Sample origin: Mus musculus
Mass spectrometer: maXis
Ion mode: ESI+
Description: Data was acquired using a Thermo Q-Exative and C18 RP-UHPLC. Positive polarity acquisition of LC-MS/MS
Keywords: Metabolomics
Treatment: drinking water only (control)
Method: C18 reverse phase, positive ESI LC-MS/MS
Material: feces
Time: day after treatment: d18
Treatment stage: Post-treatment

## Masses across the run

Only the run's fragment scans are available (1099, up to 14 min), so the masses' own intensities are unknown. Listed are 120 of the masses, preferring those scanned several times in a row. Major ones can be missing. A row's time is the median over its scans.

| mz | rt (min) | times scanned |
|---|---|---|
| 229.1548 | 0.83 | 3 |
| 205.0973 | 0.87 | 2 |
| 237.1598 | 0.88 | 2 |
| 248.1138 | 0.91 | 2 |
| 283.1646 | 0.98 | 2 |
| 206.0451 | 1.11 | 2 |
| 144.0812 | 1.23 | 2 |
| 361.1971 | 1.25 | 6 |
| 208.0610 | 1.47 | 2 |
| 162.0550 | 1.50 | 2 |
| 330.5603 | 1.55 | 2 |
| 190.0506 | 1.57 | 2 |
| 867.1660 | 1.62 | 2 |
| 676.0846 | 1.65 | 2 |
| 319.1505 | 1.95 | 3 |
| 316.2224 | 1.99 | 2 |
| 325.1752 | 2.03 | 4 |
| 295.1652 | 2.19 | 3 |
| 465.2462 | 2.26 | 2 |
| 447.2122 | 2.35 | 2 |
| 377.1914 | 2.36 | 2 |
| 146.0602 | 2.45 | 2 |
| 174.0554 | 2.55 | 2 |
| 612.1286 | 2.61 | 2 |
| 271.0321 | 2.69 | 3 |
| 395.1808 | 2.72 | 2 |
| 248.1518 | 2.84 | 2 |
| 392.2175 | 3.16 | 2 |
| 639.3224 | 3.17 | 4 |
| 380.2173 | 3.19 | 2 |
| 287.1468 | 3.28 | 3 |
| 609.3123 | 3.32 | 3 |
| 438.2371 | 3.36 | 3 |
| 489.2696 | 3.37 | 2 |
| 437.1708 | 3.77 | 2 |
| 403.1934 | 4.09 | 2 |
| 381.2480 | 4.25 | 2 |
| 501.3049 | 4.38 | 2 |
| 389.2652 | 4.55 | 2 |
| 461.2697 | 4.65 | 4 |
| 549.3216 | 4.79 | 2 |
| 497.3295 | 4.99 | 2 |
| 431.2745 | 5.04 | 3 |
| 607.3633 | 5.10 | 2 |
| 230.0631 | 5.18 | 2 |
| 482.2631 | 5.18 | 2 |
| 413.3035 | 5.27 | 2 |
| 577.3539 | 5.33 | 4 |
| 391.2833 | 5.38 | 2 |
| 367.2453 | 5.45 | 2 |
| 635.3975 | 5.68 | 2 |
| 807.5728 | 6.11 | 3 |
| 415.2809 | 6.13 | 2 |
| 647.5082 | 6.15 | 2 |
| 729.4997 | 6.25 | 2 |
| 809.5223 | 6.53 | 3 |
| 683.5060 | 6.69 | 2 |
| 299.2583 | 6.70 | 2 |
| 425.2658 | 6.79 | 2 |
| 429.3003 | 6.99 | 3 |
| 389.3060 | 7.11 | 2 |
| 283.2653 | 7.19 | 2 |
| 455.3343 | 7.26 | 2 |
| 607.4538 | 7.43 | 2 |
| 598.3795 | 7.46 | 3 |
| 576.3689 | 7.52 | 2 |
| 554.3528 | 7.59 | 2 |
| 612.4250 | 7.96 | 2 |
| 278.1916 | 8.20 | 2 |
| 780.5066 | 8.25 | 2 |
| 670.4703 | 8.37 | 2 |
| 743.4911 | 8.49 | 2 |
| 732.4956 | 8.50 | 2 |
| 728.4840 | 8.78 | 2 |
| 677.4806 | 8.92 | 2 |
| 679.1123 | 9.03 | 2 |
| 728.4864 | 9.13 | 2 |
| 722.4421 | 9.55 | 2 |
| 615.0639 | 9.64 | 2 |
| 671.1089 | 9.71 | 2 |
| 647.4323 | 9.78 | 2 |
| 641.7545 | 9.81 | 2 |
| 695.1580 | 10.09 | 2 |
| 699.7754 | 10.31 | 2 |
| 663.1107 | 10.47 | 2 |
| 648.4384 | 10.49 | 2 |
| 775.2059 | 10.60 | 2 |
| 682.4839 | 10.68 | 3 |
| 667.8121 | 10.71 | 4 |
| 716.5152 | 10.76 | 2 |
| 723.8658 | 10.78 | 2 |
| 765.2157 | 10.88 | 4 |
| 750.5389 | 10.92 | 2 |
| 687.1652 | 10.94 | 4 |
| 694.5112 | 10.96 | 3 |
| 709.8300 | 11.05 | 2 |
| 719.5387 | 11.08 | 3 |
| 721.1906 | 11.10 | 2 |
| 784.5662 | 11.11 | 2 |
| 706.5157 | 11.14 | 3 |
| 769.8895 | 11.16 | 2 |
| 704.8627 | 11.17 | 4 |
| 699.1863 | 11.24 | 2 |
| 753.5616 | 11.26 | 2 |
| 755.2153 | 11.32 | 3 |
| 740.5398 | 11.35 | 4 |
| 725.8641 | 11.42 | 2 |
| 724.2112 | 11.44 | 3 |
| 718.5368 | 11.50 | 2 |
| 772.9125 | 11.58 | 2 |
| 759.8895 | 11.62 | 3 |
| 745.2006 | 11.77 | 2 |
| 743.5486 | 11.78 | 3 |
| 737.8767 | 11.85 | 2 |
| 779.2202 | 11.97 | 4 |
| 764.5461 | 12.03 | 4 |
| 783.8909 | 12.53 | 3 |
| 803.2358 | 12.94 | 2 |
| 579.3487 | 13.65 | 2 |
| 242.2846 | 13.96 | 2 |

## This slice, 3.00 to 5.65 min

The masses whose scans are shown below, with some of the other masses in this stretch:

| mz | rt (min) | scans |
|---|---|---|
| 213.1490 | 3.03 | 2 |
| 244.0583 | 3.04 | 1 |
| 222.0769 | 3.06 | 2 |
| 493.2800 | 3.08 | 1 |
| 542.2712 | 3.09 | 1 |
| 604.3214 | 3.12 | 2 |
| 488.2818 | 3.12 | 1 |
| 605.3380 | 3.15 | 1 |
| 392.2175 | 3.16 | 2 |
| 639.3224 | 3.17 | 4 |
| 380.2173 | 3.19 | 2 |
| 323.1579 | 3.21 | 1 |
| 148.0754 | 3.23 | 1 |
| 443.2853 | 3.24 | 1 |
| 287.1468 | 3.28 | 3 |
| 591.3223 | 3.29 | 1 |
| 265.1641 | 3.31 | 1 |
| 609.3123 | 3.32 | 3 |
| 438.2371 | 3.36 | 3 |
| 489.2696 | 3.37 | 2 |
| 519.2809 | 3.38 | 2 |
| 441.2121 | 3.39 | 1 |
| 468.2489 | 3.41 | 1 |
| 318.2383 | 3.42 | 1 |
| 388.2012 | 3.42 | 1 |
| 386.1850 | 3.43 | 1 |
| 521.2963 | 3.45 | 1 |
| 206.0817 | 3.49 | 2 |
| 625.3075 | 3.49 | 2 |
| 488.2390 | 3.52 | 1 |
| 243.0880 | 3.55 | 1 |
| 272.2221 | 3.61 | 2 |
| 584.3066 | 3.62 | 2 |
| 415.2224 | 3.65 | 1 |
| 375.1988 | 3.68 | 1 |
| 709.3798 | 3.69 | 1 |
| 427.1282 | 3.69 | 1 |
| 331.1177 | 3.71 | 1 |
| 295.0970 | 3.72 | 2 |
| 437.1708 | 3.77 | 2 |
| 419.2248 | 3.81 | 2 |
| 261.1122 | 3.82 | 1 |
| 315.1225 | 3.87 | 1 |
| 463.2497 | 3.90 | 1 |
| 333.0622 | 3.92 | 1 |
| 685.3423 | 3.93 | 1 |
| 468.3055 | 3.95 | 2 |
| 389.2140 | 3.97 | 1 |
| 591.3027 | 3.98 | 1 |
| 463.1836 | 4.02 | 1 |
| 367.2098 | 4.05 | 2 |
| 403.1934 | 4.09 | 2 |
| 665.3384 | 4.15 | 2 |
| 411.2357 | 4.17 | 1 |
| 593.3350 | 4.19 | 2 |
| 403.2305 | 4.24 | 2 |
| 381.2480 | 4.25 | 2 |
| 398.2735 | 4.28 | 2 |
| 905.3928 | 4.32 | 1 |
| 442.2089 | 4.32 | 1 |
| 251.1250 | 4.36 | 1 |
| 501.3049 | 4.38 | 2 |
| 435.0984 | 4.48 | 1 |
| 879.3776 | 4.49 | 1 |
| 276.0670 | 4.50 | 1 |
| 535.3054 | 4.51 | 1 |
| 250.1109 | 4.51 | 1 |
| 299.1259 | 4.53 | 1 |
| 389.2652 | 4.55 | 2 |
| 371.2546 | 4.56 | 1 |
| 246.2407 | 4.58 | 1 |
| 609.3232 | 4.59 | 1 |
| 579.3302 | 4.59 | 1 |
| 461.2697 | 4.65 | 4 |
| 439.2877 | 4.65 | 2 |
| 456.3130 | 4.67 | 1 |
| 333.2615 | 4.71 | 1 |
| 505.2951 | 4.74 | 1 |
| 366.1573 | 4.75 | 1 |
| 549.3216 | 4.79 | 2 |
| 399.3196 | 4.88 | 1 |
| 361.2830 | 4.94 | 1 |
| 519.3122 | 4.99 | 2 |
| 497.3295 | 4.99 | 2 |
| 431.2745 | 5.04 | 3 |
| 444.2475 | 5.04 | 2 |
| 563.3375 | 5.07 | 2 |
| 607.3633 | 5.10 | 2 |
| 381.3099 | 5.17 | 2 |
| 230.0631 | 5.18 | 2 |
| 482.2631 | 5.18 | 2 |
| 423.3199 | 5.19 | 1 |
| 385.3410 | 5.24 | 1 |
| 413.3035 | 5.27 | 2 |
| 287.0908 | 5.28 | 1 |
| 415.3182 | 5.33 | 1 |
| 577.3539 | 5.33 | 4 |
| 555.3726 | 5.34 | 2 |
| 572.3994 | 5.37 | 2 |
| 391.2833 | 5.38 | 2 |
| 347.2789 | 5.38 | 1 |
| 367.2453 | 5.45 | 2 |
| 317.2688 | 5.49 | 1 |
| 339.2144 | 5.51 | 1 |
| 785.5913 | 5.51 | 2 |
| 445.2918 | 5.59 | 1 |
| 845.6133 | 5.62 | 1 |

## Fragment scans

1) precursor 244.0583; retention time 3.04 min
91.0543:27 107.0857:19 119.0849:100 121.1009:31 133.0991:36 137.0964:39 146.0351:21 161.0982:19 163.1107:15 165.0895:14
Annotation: Ion formula probably C11H11NNaO4+. This ion alone may not settle the call. Estimated probability 0.85.
Peak formulas, by exact mass: m/z 119.0849 C9H11+ | m/z 107.0857 C8H11+ | m/z 91.0543 C7H7+

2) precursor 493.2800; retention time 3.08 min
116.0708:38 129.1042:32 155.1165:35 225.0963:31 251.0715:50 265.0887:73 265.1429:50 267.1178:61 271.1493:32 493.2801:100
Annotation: Ion C28H37N4O4+, likely [M+H]+ of C28H36N4O4; structure open. This scan alone may not settle the call. Estimated probability 0.85.
Peak formulas, by exact mass: m/z 493.2801 C28H37N4O4+ (precursor) | m/z 271.1493 C21H19+ | m/z 267.1178 C21H15+ | m/z 225.0963 C9H13N4O3+ | m/z 155.1165 C8H15N2O+ | m/z 116.0708 C5H10NO2+
Structure candidates for C28H36N4O4 [M+H]+, most likely first: 0.28 O=C1C2c3cc(ccc3OC2c2ccc(O)cc2)C2CC(O)=NCCCN1CCCCNCCCN2 | 0.10 O=C1CC2NCCCNCCCCN(CCCN1)C(=O)C=Cc1ccc(O)c(c1)Oc1ccc2cc1 | 0.09 O=C1CC2NCCCNCCCCN(CCCN1)C(=O)C1c3c(cccc32)OC1c1ccc(O)cc1 | 0.05 O=C1CC2NCCCCNCCCN(CCCN1)C(=O)C1c3cc2ccc3OC1c1ccc(O)cc1 | 0.48 something else

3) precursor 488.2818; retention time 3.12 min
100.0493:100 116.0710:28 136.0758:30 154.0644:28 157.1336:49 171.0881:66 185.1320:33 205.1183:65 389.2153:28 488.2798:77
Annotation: Fragments with one fitting formula: 116.0710 C5H10NO2+, 100.0493 C3H6N3O+.

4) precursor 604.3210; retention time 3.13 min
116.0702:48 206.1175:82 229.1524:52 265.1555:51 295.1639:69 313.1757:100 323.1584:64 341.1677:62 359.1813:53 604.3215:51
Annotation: Fragments with one fitting formula: 116.0702 C5H10NO2+.

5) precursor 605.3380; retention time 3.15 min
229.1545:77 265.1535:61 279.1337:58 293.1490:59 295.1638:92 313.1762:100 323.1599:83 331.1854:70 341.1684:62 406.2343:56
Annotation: Ion C27H49N4O11+, likely [M+H]+ of C27H48N4O11; structure open. Estimated probability 0.90. Likely class: Carboxylic acids and derivatives.
Peak formulas, by exact mass: m/z 331.1854 C15H27N2O6+ | m/z 323.1599 C16H23N2O5+ | m/z 313.1762 C15H25N2O5+ | m/z 295.1638 C15H23N2O4+ | m/z 293.1490 C15H21N2O4+ | m/z 279.1337 C14H19N2O4+ | m/z 265.1535 C14H21N2O3+ | m/z 229.1545 C11H21N2O3+

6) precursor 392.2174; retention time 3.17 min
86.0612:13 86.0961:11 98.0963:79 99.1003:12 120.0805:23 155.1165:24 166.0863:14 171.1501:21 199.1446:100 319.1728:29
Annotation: Ion formula probably C20H30N3O5+. This scan alone may not settle the call. Estimated probability 0.78.
Peak formulas, by exact mass: m/z 199.1446 C10H19N2O2+ | m/z 171.1501 C9H19N2O+ | m/z 166.0863 C9H12NO2+ | m/z 155.1165 C8H15N2O+ | m/z 120.0805 C8H10N+ | m/z 98.0963 C6H12N+ | m/z 86.0961 C5H12N+

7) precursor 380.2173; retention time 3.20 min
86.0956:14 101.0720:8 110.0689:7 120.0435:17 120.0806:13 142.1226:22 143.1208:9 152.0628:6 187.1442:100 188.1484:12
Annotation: Tentatively Thr-Ile-Phe, CCC(C)C(NC(=O)C(N)C(C)O)C(=O)NC(Cc1ccccc1)C(=O)O or a related isomer (C19H29N3O5, [M+H]+). Estimated probability 0.52. Likely class: Polypeptides. This scan alone may not settle the call.
Peak formulas, by exact mass: m/z 187.1442 C9H19N2O2+ | m/z 142.1226 C8H16NO+ | m/z 120.0806 C8H10N+ | m/z 120.0435 C7H6NO+ | m/z 86.0956 C5H12N+
Structure candidates for C19H29N3O5 [M+H]+, most likely first: 0.07 Thr-Ile-Phe, CCC(C)C(NC(=O)C(N)C(C)O)C(=O)NC(Cc1ccccc1)C(=O)O | 0.04 Ile-Thr-Phe, CCC(C)C(N)C(=O)NC(C(=O)NC(Cc1ccccc1)C(=O)O)C(C)O | 0.04 Leu-Thr-Phe, CC(C)CC(N)C(=O)NC(C(=O)NC(Cc1ccccc1)C(=O)O)C(C)O | 0.03 Thr-Leu-Phe, CC(C)CC(NC(=O)C(N)C(C)O)C(=O)NC(Cc1ccccc1)C(=O)O | 0.82 something else

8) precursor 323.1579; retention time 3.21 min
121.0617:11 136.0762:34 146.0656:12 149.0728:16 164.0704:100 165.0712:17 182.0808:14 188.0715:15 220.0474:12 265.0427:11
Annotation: Ion formula probably C16H23N2O5+. This scan alone may not settle the call. Estimated probability 0.85.
Peak formulas, by exact mass: m/z 188.0715 C11H10NO2+ | m/z 182.0808 C9H12NO3+ | m/z 164.0704 C9H10NO2+ | m/z 136.0762 C8H10NO+ | m/z 121.0617 C3H9N2O3+

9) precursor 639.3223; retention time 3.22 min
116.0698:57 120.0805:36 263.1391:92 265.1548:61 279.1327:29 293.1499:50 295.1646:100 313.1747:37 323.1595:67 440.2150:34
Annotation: Ion C30H47N4O11+, likely [M+H]+ of C30H46N4O11; structure open. Estimated probability 0.71.
Peak formulas, by exact mass: m/z 323.1595 C16H23N2O5+ | m/z 313.1747 C15H25N2O5+ | m/z 295.1646 C15H23N2O4+ | m/z 293.1499 C15H21N2O4+ | m/z 279.1327 C14H19N2O4+ | m/z 265.1548 C14H21N2O3+ | m/z 263.1391 C14H19N2O3+ | m/z 120.0805 C8H10N+ | m/z 116.0698 C5H10NO2+
Structure candidates for C30H46N4O11 [M+H]+, most likely first: 0.11 CC(C)CC(NC(=O)C(NCC(=O)C(O)C(O)C(O)CO)C(C)O)C(=O)NC(Cc1ccccc1)C(=O)N1CCCC1C(=O)O (in silico) | 0.06 CCC(C)C(NC(=O)C(NCC(=O)C(O)C(O)C(O)CO)C(C)O)C(=O)NC(Cc1ccccc1)C(=O)N1CCCC1C(=O)O (in silico) | 0.83 something else

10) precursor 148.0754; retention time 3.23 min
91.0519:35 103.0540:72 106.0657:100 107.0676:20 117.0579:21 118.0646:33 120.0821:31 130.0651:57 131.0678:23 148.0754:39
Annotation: Ion C9H10NO+, likely [M+H]+ of C9H9NO; structure open. This scan alone may not settle the call. Estimated probability 0.84.
Peak formulas, by exact mass: m/z 148.0754 C9H10NO+ (precursor) | m/z 130.0651 C9H8N+ loss of H2O | m/z 118.0646 C8H8N+ loss of CH2O | m/z 106.0657 C7H8N+ loss of C2H2O | m/z 103.0540 C8H7+ loss of CH3NO
Structure candidates for C9H9NO [M+H]+, most likely first: 0.10 Indole-3-carbinol, OCc1c[nH]c2ccccc12 | 0.03 2,5-dimethylphenyl isocyanate, Cc1ccc(C)c(N=C=O)c1 | 0.87 something else

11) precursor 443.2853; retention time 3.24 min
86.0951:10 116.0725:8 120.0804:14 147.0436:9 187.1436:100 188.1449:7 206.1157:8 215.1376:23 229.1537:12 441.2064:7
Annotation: Ion formula probably C21H39N4O6+. Estimated probability 0.69.
Peak formulas, by exact mass: m/z 229.1537 C11H21N2O3+ | m/z 215.1376 C10H19N2O3+ | m/z 187.1436 C9H19N2O2+ | m/z 147.0436 C9H7O2+ | m/z 120.0804 C8H10N+ | m/z 86.0951 C5H12N+

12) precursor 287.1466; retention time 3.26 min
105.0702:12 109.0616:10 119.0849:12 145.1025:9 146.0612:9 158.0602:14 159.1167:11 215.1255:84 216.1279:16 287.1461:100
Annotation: Ion C12H24NaO6+, likely [M+Na]+ of C12H24O6; structure open. Estimated probability 0.89. Likely class: Carboxylic acids and derivatives. This scan alone may not settle the call.
Peak formulas, by exact mass: m/z 287.1461 C12H24NaO6+ (precursor) | m/z 119.0849 C9H11+ | m/z 109.0616 C5H10NaO+ | m/z 105.0702 C8H9+
Structure candidates for C12H24O6 [M+Na]+, most likely first: 0.23 3-[2-[2-(2-propoxyethoxy)ethoxy]ethoxy]propanoic acid, CCCOCCOCCOCCOCCC(=O)O | 0.04 CC(O)COC(C)COC(C)COC(C)C(=O)O (in silico) | 0.03 CC(C)OCCOCCOCCOCCC(=O)O | 0.70 something else

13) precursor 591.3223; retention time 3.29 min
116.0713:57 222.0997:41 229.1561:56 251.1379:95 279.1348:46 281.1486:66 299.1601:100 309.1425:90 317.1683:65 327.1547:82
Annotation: Ion formula probably C26H47N4O11+. Estimated probability 0.75.
Peak formulas, by exact mass: m/z 327.1547 C15H23N2O6+ | m/z 309.1425 C15H21N2O5+ | m/z 299.1601 C14H23N2O5+ | m/z 281.1486 C14H21N2O4+ | m/z 279.1348 C14H19N2O4+ | m/z 251.1379 C13H19N2O3+ | m/z 116.0713 C5H10NO2+

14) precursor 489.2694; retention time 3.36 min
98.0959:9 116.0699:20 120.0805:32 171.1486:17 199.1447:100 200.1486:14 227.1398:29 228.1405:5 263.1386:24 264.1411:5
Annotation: Ion formula probably C25H37N4O6+. Estimated probability 0.54.
Peak formulas, by exact mass: m/z 263.1386 C14H19N2O3+ | m/z 227.1398 C11H19N2O3+ | m/z 199.1447 C10H19N2O2+ | m/z 171.1486 C9H19N2O+ | m/z 120.0805 C8H10N+ | m/z 116.0699 C5H10NO2+ | m/z 98.0959 C6H12N+

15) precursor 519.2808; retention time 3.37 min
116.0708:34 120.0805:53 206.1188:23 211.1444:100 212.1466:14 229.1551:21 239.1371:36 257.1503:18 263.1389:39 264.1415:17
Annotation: Ion C26H39N4O7+, likely [M+H]+ of C26H38N4O7; structure open. Estimated probability 0.87. Likely class: Carboxylic acids and derivatives.
Peak formulas, by exact mass: m/z 263.1389 C14H19N2O3+ | m/z 257.1503 C12H21N2O4+ | m/z 239.1371 C12H19N2O3+ | m/z 229.1551 C11H21N2O3+ | m/z 211.1444 C11H19N2O2+ | m/z 120.0805 C8H10N+ | m/z 116.0708 C5H10NO2+

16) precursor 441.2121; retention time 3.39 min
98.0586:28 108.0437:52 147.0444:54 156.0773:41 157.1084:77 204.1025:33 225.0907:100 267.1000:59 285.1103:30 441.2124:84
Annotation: No annotation.

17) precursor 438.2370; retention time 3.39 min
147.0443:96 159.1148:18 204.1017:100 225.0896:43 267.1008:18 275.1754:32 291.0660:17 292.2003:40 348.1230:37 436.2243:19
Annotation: [M+H]+ of C25H31N3O4; probably Dicoumaroyl Spermidine, O=C(C=Cc1ccc(O)cc1)NCCCCNCCCNC(=O)C=Cc1ccc(O)cc1 or a near isomer. Estimated probability 0.71.
Peak formulas, by exact mass: m/z 292.2003 C16H26N3O2+ | m/z 275.1754 C16H23N2O2+ | m/z 267.1008 C17H15O3+ | m/z 225.0896 C15H13O2+ | m/z 204.1017 C12H14NO2+ | m/z 147.0443 C9H7O2+
Structure candidates for C25H31N3O4 [M+H]+, most likely first: 0.46 Dicoumaroyl Spermidine, O=C(C=Cc1ccc(O)cc1)NCCCCNCCCNC(=O)C=Cc1ccc(O)cc1 | 0.18 O=C1CC(c2ccc(O)cc2)NCCCN(C(=O)C=Cc2ccc(O)cc2)CCCCN1 | 0.36 something else

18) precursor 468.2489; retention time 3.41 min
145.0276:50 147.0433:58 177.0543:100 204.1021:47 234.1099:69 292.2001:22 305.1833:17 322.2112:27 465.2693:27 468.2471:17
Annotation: Tentatively COc1cc(C=CC(=O)NCCCCNCCCNC(=O)C=Cc2ccc(O)cc2)ccc1O or a related isomer (C26H33N3O5, [M+H]+). Estimated probability 0.52.
Peak formulas, by exact mass: m/z 468.2471 C26H34N3O5+ (precursor) | m/z 322.2112 C17H28N3O3+ | m/z 305.1833 C17H25N2O3+ | m/z 292.2001 C16H26N3O2+ | m/z 234.1099 C13H16NO3+ | m/z 204.1021 C12H14NO2+ | m/z 177.0543 C10H9O3+ | m/z 147.0433 C9H7O2+ | m/z 145.0276 C9H5O2+
Structure candidates for C26H33N3O5 [M+H]+, most likely first: 0.06 COc1cc(C=CC(=O)NCCCCNCCCNC(=O)C=Cc2ccc(O)cc2)ccc1O | 0.05 COc1cc(C=CC(=O)NCCCNCCCCNC(=O)C=Cc2ccc(O)cc2)ccc1O | 0.04 COc1cc(C=CC(=O)N(CCCCN)CCCNC(=O)C=Cc2ccc(O)cc2)ccc1O | 0.04 COc1cc(C=CC(=O)N(CCCN)CCCCNC(=O)C=Cc2ccc(O)cc2)ccc1O | 0.03 COc1cc(C=CC(=O)NCCCN(CCCCN)C(=O)C=Cc2ccc(O)cc2)ccc1O | 0.78 something else

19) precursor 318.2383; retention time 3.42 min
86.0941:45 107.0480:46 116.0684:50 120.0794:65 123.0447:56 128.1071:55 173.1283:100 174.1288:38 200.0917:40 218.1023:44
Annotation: No confident match or formula.

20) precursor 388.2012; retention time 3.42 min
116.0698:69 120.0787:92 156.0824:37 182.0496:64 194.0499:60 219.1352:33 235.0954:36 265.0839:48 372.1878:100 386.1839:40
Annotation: Fragments with one fitting formula: 116.0698 C5H10NO2+.

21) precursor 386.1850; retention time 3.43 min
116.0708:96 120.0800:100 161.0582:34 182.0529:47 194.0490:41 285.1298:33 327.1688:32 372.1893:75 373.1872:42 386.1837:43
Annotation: Fragments with one fitting formula: 116.0708 C5H10NO2+.

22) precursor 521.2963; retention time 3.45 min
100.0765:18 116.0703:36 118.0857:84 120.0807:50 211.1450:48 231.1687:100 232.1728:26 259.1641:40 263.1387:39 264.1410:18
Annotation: Ion formula probably C26H41N4O7+. Estimated probability 0.51.
Peak formulas, by exact mass: m/z 263.1387 C14H19N2O3+ | m/z 259.1641 C12H23N2O4+ | m/z 231.1687 C11H23N2O3+ | m/z 211.1450 C11H19N2O2+ | m/z 120.0807 C8H10N+ | m/z 118.0857 C5H12NO2+ | m/z 116.0703 C5H10NO2+ | m/z 100.0765 C5H10NO+

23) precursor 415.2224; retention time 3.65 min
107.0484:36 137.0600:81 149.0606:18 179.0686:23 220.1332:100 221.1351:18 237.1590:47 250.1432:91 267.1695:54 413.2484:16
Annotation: Ion C23H31N2O5+, likely [M+H]+ of C23H30N2O5; structure open. Estimated probability 0.95. Likely class: Phenols.
Peak formulas, by exact mass: m/z 267.1695 C14H23N2O3+ | m/z 250.1432 C14H20NO3+ | m/z 237.1590 C13H21N2O2+ | m/z 220.1332 C13H18NO2+ | m/z 179.0686 C10H11O3+ | m/z 149.0606 C9H9O2+ | m/z 137.0600 C8H9O2+ | m/z 107.0484 C7H7O+
Structure candidates for C23H30N2O5 [M+H]+, most likely first: 0.20 COc1cc(CCC(=O)NCCCCNC(=O)CCc2ccc(O)cc2)ccc1O (in silico) | 0.80 something else

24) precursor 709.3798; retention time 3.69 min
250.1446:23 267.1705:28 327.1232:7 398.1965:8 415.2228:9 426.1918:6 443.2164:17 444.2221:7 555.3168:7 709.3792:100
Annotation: Unknown.

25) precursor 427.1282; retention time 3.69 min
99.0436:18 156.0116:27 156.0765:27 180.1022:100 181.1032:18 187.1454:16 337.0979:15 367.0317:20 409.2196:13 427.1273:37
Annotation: Ion C17H23N4O7S+, likely [M+H]+ of C17H22N4O7S; structure open. Estimated probability 0.89. Likely class: Benzene and substituted derivatives. This scan alone may not settle the call.
Peak formulas, by exact mass: m/z 427.1273 C17H23N4O7S+ (precursor) | m/z 337.0979 C14H17N4O4S+ loss of C3H6O3 | m/z 180.1022 C10H14NO2+ | m/z 156.0765 C6H10N3O2+ | m/z 156.0116 C6H6NO2S+ | m/z 99.0436 C5H7O2+

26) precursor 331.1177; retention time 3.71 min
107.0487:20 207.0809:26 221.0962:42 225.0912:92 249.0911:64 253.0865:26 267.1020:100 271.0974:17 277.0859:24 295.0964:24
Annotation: Ion C18H19O6+, likely [M+H]+ of C18H18O6; structure open. Estimated probability 1.00.
Peak formulas, by exact mass: m/z 295.0964 C18H15O4+ loss of 2 H2O | m/z 277.0859 C18H13O3+ loss of 3 H2O | m/z 271.0974 C16H15O4+ loss of C2H4O2 | m/z 267.1020 C17H15O3+ loss of CH2O2 + H2O | m/z 253.0865 C16H13O3+ loss of C2H6O3 | m/z 249.0911 C17H13O2+ | m/z 225.0912 C15H13O2+ | m/z 221.0962 C16H13O+ | m/z 207.0809 C15H11O+ | m/z 107.0487 C7H7O+

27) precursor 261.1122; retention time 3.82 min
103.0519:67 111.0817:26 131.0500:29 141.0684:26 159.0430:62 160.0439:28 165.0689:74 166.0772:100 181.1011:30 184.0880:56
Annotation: Ion C15H17O4+, likely [M+H]+ of C15H16O4; structure open.

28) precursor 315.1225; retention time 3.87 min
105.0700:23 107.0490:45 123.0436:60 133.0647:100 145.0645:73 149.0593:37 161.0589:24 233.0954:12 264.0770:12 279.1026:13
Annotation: Ion C18H19O5+, likely [M+H]+ of C18H18O5; structure open. Estimated probability 0.92.
Peak formulas, by exact mass: m/z 279.1026 C18H15O3+ loss of 2 H2O | m/z 233.0954 C17H13O+ | m/z 161.0589 C10H9O2+ | m/z 149.0593 C9H9O2+ | m/z 145.0645 C10H9O+ | m/z 133.0647 C9H9O+ | m/z 123.0436 C7H7O2+ | m/z 107.0490 C7H7O+ | m/z 105.0700 C8H9+
Structure candidates for C18H18O5 [M+H]+, most likely first: 0.21 5-Hydroxyenterolactone, O=C1OCC(Cc2cccc(O)c2)C1Cc1cc(O)cc(O)c1 | 0.10 4'-Hydroxyenterolactone, O=C1OCC(Cc2ccc(O)c(O)c2)C1Cc1cccc(O)c1 | 0.08 4-Hydroxyenterolactone, O=C1OCC(Cc2cccc(O)c2)C1Cc1ccc(O)c(O)c1 | 0.04 2-Hydroxyenterolactone, O=C1OCC(Cc2cccc(O)c2)C1Cc1cccc(O)c1O | 0.04 6-Hydroxyenterolactone, O=C1OCC(Cc2cccc(O)c2)C1Cc1cc(O)ccc1O | 0.53 something else

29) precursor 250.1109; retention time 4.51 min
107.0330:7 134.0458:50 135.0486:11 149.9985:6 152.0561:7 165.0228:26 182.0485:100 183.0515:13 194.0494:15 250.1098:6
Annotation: Ion C11H16N5S+, likely [M+H]+ of C11H15N5S; structure open. Estimated probability 0.93. Likely class: Imidazopyrimidines.
Peak formulas, by exact mass: m/z 250.1098 C11H16N5S+ (precursor) | m/z 194.0494 C7H8N5S+ loss of C4H8 | m/z 182.0485 C6H8N5S+ loss of C5H8 | m/z 165.0228 C6H5N4S+ loss of C5H11N | m/z 134.0458 C5H4N5+
Structure candidates for C11H15N5S [M+H]+, most likely first: 0.34 N-(3-methylbut-2-enyl)-2-methylsulfanyl-7H-purin-6-amine, CSc1nc(NCC=C(C)C)c2[nH]cnc2n1 | 0.66 something else

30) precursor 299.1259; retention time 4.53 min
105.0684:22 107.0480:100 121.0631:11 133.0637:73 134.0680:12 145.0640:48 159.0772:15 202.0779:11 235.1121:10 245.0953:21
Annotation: Formula C18H18O4, ion [M+H]+. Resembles Enterolactone (O=C1OCC(Cc2cccc(O)c2)C1Cc1cccc(O)c1) but not peak for peak; possibly an isomer.
Peak formulas, by exact mass: m/z 245.0953 C18H13O+ loss of 3 H2O | m/z 145.0640 C10H9O+ | m/z 133.0637 C9H9O+ | m/z 121.0631 C8H9O+ | m/z 107.0480 C7H7O+ | m/z 105.0684 C8H9+

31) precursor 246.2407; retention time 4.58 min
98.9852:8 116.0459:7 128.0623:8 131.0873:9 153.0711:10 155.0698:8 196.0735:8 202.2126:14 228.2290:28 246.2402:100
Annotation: The ion is C14H32NO2+. This scan alone may not settle the call.

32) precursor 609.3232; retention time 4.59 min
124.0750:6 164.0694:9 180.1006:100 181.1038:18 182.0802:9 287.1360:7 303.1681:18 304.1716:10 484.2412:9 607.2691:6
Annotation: Ion C33H45N4O7+, likely [M+H]+ of C33H44N4O7; structure open. Estimated probability 0.84. Likely class: Tetrapyrroles and derivatives.
Peak formulas, by exact mass: m/z 484.2412 C26H34N3O6+ | m/z 303.1681 C17H23N2O3+ | m/z 182.0802 C9H12NO3+ | m/z 180.1006 C10H14NO2+ | m/z 164.0694 C9H10NO2+ | m/z 124.0750 C7H10NO+

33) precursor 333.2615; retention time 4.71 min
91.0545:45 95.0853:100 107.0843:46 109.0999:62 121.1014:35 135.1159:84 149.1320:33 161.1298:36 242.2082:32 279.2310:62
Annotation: Ion formula probably C18H37O5+. This scan alone may not settle the call. Estimated probability 0.81.
Peak formulas, by exact mass: m/z 279.2310 C18H31O2+ loss of 3 H2O | m/z 149.1320 C11H17+ | m/z 135.1159 C10H15+ | m/z 121.1014 C9H13+ | m/z 109.0999 C8H13+ | m/z 107.0843 C8H11+ | m/z 95.0853 C7H11+ | m/z 91.0545 C7H7+

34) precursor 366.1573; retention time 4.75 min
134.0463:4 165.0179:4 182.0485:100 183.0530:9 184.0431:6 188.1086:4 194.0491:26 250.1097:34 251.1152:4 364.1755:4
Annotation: Ion formula probably C16H24N5O3S+. Estimated probability 0.65.
Peak formulas, by exact mass: m/z 194.0491 C7H8N5S+ | m/z 184.0431 C8H10NO2S+ | m/z 182.0485 C6H8N5S+ | m/z 134.0463 C5H4N5+
Structure candidates for C16H23N5O3S [M+H]+, most likely first: 0.21 CSc1nc(NCC=C(C)C)c2ncn(C3CC(O)C(CO)O3)c2n1 (in silico) | 0.79 something else

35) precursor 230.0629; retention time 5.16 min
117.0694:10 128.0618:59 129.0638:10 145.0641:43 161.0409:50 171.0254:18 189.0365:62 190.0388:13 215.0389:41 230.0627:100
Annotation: The ion is C13H12NOS+. Estimated probability 0.97.
Peak formulas, by exact mass: m/z 230.0627 C13H12NOS+ (precursor) | m/z 189.0365 C11H9OS+ loss of C2H3N | m/z 171.0254 C11H7S+ loss of C2H5NO | m/z 161.0409 C10H9S+ loss of C3H3NO | m/z 145.0641 C10H9O+ loss of C3H3NS | m/z 117.0694 C9H9+

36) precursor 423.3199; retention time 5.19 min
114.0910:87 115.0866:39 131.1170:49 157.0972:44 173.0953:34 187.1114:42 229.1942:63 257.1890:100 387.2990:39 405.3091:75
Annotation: Ion C24H43N2O4+, likely [M+H]+ of C24H42N2O4; structure open. Estimated probability 0.85.
Peak formulas, by exact mass: m/z 405.3091 C24H41N2O3+ loss of H2O | m/z 387.2990 C24H39N2O2+ loss of 2 H2O | m/z 229.1942 C17H25+ | m/z 187.1114 C13H15O+ | m/z 173.0953 C12H13O+ | m/z 157.0972 C7H13N2O2+ | m/z 131.1170 C6H15N2O+ | m/z 115.0866 C5H11N2O+ | m/z 114.0910 C6H12NO+

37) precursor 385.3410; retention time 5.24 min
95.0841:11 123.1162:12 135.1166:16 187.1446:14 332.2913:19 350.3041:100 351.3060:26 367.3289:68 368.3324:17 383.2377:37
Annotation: Ion formula probably C22H45N2O3+. Estimated probability 0.69.
Peak formulas, by exact mass: m/z 367.3289 C22H43N2O2+ loss of H2O | m/z 350.3041 C22H40NO2+ loss of H2O + NH3 | m/z 332.2913 C22H38NO+ loss of 2 H2O + NH3 | m/z 187.1446 C9H19N2O2+ | m/z 135.1166 C10H15+ | m/z 123.1162 C9H15+ | m/z 95.0841 C7H11+

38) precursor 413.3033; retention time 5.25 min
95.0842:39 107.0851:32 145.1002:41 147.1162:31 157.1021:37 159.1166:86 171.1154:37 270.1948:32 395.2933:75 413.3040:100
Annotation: Ion formula probably C27H41O3+. Estimated probability 0.77.
Peak formulas, by exact mass: m/z 413.3040 C27H41O3+ (precursor) | m/z 395.2933 C27H39O2+ loss of H2O | m/z 171.1154 C13H15+ | m/z 159.1166 C12H15+ | m/z 147.1162 C11H15+ | m/z 145.1002 C11H13+ | m/z 107.0851 C8H11+ | m/z 95.0842 C7H11+

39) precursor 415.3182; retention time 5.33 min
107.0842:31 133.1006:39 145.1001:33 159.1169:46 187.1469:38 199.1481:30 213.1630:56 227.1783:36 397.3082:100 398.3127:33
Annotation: The ion is C27H43O3+. Estimated probability 1.00. Likely class: Steroids and steroid derivatives.
Peak formulas, by exact mass: m/z 397.3082 C27H41O2+ loss of H2O | m/z 227.1783 C17H23+ | m/z 213.1630 C16H21+ | m/z 199.1481 C15H19+ | m/z 187.1469 C14H19+ | m/z 159.1169 C12H15+ | m/z 145.1001 C11H13+ | m/z 133.1006 C10H13+ | m/z 107.0842 C8H11+

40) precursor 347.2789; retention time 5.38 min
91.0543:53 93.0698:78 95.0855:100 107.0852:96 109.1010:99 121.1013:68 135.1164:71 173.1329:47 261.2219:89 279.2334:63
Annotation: Ion C19H39O5+, likely [M+H]+ of C19H38O5; structure open. Estimated probability 0.94. Likely class: Fatty Acyls.
Peak formulas, by exact mass: m/z 279.2334 C18H31O2+ | m/z 261.2219 C18H29O+ | m/z 173.1329 C13H17+ | m/z 135.1164 C10H15+ | m/z 121.1013 C9H13+ | m/z 109.1010 C8H13+ | m/z 107.0852 C8H11+ | m/z 95.0855 C7H11+ | m/z 93.0698 C7H9+ | m/z 91.0543 C7H7+
Structure candidates for C19H38O5 [M+H]+, most likely first: 0.04 methyl 9,10,18-trihydroxyoctadecanoate, COC(=O)CCCCCCCC(O)C(O)CCCCCCCCO | 0.04 9,18-dihydroxy-10-methoxyoctadecanoic acid, COC(CCCCCCCCO)C(O)CCCCCCCC(=O)O | 0.04 10,18-dihydroxy-9-methoxyoctadecanoic acid, COC(CCCCCCCC(=O)O)C(O)CCCCCCCCO | 0.88 something else

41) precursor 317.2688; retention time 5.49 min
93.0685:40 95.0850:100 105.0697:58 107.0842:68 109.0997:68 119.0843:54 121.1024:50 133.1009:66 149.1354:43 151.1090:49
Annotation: Ion C18H37O4+, likely [M+H]+ of C18H36O4; structure open. Estimated probability 0.96. Likely class: Fatty Acyls.
Peak formulas, by exact mass: m/z 133.1009 C10H13+ | m/z 119.0843 C9H11+ | m/z 109.0997 C8H13+ | m/z 107.0842 C8H11+ | m/z 105.0697 C8H9+ | m/z 95.0850 C7H11+ | m/z 93.0685 C7H9+

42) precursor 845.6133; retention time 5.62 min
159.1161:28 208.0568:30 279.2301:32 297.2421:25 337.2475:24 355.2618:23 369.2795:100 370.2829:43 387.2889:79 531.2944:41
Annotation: Ion formula probably C50H85O10+. Estimated probability 0.89.
Peak formulas, by exact mass: m/z 531.2944 C30H43O8+ | m/z 387.2889 C25H39O3+ | m/z 369.2795 C25H37O2+ | m/z 355.2618 C24H35O2+ | m/z 297.2421 C18H33O3+ | m/z 279.2301 C18H31O2+ | m/z 159.1161 C12H15+

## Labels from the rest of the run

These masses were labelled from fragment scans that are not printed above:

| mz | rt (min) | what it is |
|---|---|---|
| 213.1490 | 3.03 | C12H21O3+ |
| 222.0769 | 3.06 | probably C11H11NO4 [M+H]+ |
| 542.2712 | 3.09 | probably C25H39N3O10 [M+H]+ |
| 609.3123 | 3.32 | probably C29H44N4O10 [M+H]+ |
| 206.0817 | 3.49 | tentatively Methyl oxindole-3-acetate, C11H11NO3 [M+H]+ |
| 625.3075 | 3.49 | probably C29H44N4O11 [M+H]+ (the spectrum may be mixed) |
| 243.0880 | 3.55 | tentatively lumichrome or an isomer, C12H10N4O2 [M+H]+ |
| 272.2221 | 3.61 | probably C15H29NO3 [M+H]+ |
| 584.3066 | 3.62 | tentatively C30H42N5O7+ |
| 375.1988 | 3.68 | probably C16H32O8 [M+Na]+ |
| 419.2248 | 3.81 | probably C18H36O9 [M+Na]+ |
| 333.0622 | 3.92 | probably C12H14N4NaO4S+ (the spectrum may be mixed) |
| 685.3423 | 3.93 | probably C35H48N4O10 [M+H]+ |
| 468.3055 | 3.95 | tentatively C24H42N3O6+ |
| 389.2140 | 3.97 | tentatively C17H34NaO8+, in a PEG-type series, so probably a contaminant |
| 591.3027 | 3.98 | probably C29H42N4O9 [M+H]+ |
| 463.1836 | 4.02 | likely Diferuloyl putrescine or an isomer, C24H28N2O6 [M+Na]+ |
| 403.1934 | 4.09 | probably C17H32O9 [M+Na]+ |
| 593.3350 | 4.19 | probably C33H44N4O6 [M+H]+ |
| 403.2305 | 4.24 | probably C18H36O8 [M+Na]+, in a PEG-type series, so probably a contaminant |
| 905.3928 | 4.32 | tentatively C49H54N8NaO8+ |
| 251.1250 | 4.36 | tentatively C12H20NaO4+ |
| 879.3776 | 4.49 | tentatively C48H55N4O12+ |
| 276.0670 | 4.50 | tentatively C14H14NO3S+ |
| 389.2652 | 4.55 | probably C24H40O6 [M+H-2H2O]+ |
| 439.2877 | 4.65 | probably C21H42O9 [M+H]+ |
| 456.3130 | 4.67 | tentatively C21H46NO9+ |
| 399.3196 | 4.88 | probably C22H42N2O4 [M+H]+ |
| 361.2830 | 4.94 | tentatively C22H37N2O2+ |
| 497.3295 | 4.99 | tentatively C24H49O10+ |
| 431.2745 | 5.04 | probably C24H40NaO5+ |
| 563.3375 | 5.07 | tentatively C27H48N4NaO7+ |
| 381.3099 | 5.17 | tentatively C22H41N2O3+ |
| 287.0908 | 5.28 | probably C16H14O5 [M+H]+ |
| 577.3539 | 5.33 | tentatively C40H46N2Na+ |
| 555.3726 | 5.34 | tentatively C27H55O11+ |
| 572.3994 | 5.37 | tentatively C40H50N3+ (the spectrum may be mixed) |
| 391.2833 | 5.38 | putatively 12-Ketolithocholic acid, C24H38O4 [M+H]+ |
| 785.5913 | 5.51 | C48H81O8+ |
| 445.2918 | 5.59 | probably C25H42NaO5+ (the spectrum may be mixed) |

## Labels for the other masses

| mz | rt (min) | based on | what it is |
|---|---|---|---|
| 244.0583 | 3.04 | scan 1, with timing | probably [M+Na]+ of the molecule that gives 222.0769 (C11H11NO4) |
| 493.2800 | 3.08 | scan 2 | probably C28H36N4O4 [M+H]+ |
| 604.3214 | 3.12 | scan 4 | not assigned |
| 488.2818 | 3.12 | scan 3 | not assigned |
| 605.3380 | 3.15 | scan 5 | probably C27H48N4O11 [M+H]+ |
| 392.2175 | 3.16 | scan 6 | tentatively C20H30N3O5+ |
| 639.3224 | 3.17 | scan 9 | probably C30H46N4O11 [M+H]+ |
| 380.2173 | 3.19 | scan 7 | tentatively Thr-Ile-Phe or an isomer, C19H29N3O5 [M+H]+ |
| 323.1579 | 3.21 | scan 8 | tentatively C16H23N2O5+ |
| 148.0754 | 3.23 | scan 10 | probably C9H9NO [M+H]+ |
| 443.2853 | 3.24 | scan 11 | tentatively C21H39N4O6+ |
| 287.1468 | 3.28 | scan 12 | probably C12H24O6 [M+Na]+ |
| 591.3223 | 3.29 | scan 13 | tentatively C26H47N4O11+ |
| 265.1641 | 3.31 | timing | probably [M+H]+ of the molecule that gives 287.1468 (C12H24O6) |
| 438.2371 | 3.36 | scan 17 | likely Dicoumaroyl Spermidine or an isomer, C25H31N3O4 [M+H]+ |
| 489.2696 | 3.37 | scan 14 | tentatively C25H37N4O6+ |
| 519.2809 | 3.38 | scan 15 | probably C26H38N4O7 [M+H]+ |
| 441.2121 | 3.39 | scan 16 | not assigned |
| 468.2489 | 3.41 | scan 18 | tentatively COc1cc(C=CC(=O)NCCCCNCCCNC(=O)C=Cc2ccc(O)cc2)ccc1O or an isomer, C26H33N3O5 [M+H]+ |
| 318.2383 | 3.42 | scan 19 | not assigned |
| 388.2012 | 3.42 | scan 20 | not assigned |
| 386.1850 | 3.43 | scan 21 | not assigned |
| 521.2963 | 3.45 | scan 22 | tentatively C26H41N4O7+ |
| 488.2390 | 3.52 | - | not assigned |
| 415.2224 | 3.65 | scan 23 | probably C23H30N2O5 [M+H]+ |
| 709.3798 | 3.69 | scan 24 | not assigned |
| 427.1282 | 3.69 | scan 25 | probably C17H22N4O7S [M+H]+ |
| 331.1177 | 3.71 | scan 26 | probably C18H18O6 [M+H]+ |
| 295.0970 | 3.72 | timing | probably [M+H-2H2O]+ of the molecule that gives 331.1177 (C18H18O6) |
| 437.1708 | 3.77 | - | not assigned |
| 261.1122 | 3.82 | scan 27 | probably C15H16O4 [M+H]+ |
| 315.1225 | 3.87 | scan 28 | probably C18H18O5 [M+H]+ |
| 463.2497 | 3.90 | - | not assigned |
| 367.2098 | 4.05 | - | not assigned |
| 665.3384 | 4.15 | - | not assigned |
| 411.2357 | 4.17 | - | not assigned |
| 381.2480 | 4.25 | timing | probably [M+H]+ of the molecule that gives 403.2305 (C18H36O8), in a PEG-type series, so probably a contaminant |
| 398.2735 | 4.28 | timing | probably [M+NH4]+ of the molecule that gives 403.2305 (C18H36O8), in a PEG-type series, so probably a contaminant |
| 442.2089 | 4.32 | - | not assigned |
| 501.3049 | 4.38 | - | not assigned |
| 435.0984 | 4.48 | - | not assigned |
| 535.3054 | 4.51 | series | probably a PEG-type polymer or detergent, one of a series with steps of C2H4O |
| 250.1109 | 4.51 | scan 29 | probably C11H15N5S [M+H]+ |
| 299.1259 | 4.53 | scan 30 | tentatively Enterolactone or an isomer, C18H18O4 [M+H]+ |
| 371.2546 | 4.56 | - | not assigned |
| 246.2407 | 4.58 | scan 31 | probably C14H32NO2+ |
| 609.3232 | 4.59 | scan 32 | probably C33H44N4O7 [M+H]+ |
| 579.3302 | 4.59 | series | probably a PEG-type polymer or detergent, one of a series with steps of C2H4O |
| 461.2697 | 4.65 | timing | probably [M+Na]+ of the molecule that gives 439.2877 (C21H42O9) |
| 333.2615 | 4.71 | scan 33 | tentatively C18H37O5+ |
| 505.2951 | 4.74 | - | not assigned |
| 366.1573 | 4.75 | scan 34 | tentatively C16H24N5O3S+ |
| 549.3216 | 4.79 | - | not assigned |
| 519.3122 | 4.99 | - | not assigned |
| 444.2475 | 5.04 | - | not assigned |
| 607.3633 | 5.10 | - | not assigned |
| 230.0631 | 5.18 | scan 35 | C13H12NOS+ |
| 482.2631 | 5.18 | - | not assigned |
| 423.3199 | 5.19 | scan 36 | probably C24H42N2O4 [M+H]+ |
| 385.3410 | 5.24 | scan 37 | tentatively C22H45N2O3+ |
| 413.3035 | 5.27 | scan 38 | tentatively C27H41O3+ |
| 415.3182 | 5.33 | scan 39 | C27H43O3+ |
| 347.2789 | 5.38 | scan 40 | probably C19H38O5 [M+H]+ |
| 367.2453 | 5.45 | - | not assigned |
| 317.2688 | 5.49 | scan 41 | probably C18H36O4 [M+H]+ |
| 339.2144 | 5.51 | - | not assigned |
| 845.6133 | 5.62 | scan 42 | tentatively C50H85O10+ |

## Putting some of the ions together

- At 3.06 min, 2 masses probably come from one molecule, C11H11NO4: 222.0769 [M+H]+ and 244.0583 [M+Na]+.
- At 3.28 min, 2 masses probably come from one molecule, C12H24O6: 287.1468 [M+Na]+ and 265.1641 [M+H]+.
- At 3.71 min, 2 masses probably come from one molecule, C18H18O6: 331.1177 [M+H]+ and 295.0970 [M+H-2H2O]+.
- At 4.24 min, 3 masses probably come from one molecule, C18H36O8, in a PEG-type series, so probably a contaminant: 403.2305 [M+Na]+, 381.2480 [M+H]+ and 398.2735 [M+NH4]+.
- At 4.65 min, 2 masses probably come from one molecule, C21H42O9: 439.2877 [M+H]+ and 461.2697 [M+Na]+.